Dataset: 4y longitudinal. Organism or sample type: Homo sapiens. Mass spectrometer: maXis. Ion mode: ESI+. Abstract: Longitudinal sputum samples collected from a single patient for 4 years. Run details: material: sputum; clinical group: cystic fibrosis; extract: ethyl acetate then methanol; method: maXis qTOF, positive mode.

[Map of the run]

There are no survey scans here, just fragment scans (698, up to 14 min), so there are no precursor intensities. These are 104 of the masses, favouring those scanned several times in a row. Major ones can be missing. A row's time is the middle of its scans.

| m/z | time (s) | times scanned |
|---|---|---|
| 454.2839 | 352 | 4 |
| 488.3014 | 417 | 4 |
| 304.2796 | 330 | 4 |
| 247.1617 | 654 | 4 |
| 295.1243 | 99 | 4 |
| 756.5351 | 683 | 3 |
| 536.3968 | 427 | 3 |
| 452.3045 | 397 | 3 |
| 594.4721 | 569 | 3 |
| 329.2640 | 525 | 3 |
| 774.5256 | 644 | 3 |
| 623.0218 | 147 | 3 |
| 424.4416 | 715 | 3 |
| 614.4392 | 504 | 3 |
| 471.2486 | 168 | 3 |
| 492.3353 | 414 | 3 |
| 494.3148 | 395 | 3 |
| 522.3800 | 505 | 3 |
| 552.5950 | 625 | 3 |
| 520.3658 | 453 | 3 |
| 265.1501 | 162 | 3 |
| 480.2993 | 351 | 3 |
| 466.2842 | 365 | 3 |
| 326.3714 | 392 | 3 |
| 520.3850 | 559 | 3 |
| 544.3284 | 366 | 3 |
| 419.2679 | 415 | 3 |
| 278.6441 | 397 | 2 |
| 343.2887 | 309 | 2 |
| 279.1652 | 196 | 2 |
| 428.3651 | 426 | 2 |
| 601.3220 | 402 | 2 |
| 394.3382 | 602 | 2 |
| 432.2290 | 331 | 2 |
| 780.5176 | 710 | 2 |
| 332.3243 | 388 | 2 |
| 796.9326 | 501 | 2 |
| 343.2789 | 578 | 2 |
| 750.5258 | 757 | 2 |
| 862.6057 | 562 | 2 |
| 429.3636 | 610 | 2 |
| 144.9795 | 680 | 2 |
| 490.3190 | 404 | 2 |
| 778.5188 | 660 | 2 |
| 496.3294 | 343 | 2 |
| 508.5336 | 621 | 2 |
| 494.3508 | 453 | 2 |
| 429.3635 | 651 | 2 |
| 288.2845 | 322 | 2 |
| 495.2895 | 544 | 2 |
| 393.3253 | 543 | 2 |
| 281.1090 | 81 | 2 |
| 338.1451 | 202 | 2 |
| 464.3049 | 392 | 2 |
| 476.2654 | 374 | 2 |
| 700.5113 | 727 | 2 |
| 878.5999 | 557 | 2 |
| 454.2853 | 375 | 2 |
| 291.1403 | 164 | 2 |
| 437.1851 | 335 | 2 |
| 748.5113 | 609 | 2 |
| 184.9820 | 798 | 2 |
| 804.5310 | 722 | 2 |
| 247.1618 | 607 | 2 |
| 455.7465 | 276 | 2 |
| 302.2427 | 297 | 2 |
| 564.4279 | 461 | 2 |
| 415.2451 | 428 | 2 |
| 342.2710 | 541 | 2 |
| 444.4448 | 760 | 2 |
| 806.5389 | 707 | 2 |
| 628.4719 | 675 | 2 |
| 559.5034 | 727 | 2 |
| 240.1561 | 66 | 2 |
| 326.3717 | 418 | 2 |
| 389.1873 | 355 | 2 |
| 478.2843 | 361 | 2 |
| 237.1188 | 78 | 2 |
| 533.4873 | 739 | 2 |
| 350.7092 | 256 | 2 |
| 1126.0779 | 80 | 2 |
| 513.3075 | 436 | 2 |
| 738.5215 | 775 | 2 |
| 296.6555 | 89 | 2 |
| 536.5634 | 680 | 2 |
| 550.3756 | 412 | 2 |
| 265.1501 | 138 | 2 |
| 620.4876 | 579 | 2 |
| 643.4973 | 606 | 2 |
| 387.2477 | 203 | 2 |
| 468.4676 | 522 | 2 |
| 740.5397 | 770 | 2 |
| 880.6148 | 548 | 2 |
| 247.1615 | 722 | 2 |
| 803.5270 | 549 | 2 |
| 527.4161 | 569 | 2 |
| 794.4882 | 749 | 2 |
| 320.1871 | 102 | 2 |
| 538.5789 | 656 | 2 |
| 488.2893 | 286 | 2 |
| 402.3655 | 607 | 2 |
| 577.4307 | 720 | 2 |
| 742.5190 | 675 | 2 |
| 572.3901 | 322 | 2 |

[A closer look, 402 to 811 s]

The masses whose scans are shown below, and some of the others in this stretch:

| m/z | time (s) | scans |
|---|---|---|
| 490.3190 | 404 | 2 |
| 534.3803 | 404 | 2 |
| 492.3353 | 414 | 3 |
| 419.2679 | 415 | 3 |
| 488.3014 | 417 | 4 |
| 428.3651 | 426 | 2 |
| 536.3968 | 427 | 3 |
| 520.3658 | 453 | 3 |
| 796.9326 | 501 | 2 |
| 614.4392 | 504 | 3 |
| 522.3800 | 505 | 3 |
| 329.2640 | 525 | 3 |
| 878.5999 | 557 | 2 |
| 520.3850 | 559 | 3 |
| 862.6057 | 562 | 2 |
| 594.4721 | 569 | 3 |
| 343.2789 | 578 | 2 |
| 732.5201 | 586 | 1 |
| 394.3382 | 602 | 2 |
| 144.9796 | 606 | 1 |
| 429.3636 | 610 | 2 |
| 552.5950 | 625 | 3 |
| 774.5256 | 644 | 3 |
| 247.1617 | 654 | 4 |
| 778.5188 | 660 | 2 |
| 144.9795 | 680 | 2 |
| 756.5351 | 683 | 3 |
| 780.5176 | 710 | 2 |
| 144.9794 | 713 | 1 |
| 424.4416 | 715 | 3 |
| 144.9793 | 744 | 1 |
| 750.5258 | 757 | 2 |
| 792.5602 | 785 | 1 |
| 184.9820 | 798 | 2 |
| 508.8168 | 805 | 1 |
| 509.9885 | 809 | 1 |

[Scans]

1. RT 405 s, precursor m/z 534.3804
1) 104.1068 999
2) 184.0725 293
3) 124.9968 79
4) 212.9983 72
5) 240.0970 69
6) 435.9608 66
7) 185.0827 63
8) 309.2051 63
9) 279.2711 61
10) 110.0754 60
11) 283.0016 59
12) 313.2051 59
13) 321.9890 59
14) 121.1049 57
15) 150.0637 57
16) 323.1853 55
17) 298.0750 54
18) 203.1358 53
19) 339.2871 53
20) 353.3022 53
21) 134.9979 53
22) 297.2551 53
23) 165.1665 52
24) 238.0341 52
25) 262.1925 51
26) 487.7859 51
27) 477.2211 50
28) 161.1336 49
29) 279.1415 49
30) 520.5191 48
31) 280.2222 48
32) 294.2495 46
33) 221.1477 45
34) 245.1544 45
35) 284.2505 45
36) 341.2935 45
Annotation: Tentative composition C31H52NO6+.
Peaks:
104.1068: C5H14NO+
238.0341: C10H8NO6+
245.1544: C16H21O2+
309.2051: C18H29O4+
323.1853: C18H27O5+

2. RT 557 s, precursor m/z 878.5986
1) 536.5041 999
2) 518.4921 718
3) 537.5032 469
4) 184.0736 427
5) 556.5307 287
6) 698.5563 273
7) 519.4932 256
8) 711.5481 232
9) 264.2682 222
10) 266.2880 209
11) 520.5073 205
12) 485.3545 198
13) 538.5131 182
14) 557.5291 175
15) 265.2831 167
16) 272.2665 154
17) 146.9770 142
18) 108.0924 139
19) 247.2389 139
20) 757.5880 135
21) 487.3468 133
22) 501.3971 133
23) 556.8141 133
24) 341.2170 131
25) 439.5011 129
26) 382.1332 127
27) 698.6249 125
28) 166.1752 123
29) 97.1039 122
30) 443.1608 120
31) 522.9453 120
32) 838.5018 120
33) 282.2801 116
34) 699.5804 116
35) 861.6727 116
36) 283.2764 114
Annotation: Tentative composition C47H86NNaO10P+. This ion alone may not settle the call.
Peaks:
264.2682: C18H34N+
282.2801: C18H36NO+
536.5041: C34H66NO3+
537.5032: C38H65O+
556.5307: C34H70NO4+
557.5291: C38H69O2+
699.5804: C43H81NaO3P+ (loss of C4H5NO7)
711.5481: C45H76O4P+
757.5880: C45H83NaO5P+ (loss of C2H3NO5)

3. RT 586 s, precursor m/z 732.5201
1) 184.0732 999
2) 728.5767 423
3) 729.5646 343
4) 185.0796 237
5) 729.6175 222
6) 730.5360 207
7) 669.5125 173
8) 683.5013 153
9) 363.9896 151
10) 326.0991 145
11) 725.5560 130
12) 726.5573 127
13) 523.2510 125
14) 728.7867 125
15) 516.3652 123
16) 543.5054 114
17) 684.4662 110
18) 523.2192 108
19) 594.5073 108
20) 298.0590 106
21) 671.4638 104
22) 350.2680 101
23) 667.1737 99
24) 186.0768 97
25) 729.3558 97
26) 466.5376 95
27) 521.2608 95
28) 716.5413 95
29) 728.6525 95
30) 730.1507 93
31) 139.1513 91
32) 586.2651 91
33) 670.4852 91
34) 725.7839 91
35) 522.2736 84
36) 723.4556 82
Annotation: Tentatively the lipid PS 33:0 (C39H76NO10P, [M+H-H2O]+).

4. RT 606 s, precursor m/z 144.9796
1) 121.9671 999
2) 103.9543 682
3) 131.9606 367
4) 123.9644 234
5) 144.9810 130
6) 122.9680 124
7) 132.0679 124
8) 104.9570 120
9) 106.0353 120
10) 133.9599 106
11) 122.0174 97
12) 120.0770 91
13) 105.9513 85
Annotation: Likely inorganic or metal-containing ion.

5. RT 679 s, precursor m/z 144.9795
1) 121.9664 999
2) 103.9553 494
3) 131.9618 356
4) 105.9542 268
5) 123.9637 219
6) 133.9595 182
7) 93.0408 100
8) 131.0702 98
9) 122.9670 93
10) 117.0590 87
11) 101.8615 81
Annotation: Probably not a sample metabolite as such: iron adduct ion, FeC3H7NO2+.

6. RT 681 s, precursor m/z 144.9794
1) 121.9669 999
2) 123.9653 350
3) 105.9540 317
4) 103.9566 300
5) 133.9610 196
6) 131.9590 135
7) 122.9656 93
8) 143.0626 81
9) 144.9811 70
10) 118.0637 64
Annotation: Likely inorganic or metal-containing ion.

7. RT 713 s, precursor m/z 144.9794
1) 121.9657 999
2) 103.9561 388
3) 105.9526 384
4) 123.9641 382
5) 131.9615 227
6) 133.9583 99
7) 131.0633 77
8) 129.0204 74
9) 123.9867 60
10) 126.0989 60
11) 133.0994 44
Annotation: Likely inorganic or metal-containing ion.

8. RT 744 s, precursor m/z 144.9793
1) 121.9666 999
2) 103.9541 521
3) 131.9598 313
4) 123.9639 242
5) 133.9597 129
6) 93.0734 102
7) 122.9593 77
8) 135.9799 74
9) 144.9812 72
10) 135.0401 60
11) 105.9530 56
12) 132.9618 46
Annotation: Likely inorganic or metal-containing ion.

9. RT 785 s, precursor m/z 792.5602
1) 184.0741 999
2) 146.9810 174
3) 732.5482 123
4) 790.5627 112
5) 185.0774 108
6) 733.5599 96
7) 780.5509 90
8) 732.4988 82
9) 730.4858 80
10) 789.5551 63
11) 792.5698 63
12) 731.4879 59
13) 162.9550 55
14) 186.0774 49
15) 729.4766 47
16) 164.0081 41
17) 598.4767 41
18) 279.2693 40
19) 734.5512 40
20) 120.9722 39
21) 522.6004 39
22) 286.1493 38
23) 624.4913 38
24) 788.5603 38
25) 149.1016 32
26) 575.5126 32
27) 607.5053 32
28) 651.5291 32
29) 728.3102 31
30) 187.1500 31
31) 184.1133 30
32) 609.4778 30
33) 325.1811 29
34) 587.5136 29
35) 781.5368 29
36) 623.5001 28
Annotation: Tentative composition C45H79NO8P+.
Peaks:
184.0741: C5H15NO4P+

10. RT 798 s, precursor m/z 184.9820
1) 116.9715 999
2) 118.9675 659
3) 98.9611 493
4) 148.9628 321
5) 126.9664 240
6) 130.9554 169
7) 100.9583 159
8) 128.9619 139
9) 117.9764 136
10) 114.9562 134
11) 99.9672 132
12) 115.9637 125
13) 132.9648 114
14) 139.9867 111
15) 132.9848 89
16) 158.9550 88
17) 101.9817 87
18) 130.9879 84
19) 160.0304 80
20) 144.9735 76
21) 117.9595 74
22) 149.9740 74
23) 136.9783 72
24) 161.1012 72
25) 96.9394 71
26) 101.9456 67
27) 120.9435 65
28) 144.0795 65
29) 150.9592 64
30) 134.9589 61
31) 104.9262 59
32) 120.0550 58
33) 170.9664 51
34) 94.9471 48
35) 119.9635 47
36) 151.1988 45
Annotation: Likely inorganic or metal-containing ion.

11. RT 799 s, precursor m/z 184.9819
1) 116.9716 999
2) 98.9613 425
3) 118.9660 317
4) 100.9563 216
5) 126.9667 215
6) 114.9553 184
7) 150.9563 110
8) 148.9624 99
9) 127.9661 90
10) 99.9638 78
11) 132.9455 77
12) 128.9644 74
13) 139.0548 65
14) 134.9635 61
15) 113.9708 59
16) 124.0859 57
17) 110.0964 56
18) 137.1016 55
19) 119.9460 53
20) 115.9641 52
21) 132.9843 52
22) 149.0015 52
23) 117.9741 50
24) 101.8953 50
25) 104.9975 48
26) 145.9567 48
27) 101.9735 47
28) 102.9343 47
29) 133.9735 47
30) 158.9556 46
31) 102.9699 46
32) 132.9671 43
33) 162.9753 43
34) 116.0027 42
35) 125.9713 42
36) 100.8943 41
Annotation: Likely inorganic or metal-containing ion.

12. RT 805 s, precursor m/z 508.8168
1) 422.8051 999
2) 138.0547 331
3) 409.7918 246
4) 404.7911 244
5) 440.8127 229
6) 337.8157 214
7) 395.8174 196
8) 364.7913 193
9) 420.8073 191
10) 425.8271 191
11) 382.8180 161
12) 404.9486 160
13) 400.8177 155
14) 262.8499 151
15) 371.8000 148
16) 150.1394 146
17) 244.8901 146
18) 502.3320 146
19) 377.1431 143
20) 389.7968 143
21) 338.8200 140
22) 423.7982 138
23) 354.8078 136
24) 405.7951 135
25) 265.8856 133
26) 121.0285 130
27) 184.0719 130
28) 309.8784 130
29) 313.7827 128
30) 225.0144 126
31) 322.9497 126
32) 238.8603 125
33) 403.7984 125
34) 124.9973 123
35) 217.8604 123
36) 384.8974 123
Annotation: Likely inorganic or metal-containing ion.

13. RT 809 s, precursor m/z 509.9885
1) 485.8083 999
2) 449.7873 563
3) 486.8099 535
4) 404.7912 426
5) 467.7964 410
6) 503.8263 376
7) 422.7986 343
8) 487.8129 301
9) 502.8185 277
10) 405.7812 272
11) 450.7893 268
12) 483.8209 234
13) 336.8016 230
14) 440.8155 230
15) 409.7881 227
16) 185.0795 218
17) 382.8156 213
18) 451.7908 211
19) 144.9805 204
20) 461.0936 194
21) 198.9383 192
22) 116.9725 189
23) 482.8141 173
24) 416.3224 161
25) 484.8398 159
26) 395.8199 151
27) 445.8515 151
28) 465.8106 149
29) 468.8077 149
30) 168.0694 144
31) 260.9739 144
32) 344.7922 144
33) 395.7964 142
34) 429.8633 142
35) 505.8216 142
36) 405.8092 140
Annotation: Likely inorganic or metal-containing ion.

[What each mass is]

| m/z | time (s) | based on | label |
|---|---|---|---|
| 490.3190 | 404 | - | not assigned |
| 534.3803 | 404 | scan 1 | tentatively C31H52NO6+ |
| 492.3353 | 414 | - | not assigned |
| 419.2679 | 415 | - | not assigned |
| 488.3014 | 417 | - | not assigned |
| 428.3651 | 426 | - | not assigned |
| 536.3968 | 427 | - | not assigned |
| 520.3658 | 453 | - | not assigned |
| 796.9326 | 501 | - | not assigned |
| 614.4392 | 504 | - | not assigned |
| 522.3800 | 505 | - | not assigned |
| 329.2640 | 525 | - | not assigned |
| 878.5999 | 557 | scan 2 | tentatively C47H86NNaO10P+ |
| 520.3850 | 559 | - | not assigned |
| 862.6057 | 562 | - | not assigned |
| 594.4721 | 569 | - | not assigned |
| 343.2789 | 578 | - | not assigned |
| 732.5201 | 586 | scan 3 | tentatively PS 33:0, C39H76NO10P [M+H-H2O]+ |
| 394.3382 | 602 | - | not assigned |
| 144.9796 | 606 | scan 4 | probably an inorganic or metal-containing ion |
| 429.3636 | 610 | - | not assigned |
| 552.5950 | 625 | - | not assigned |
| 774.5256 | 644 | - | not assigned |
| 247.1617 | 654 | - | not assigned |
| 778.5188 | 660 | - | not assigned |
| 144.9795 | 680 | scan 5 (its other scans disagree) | probably an iron adduct ion |
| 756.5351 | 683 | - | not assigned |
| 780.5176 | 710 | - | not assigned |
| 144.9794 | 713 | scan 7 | probably an inorganic or metal-containing ion |
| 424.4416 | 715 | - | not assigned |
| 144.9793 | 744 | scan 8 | probably an inorganic or metal-containing ion |
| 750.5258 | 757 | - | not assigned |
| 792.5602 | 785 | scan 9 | tentatively C45H79NO8P+ |
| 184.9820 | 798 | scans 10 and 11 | probably an inorganic or metal-containing ion |
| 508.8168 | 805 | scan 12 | probably an inorganic or metal-containing ion |
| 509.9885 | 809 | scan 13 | probably an inorganic or metal-containing ion |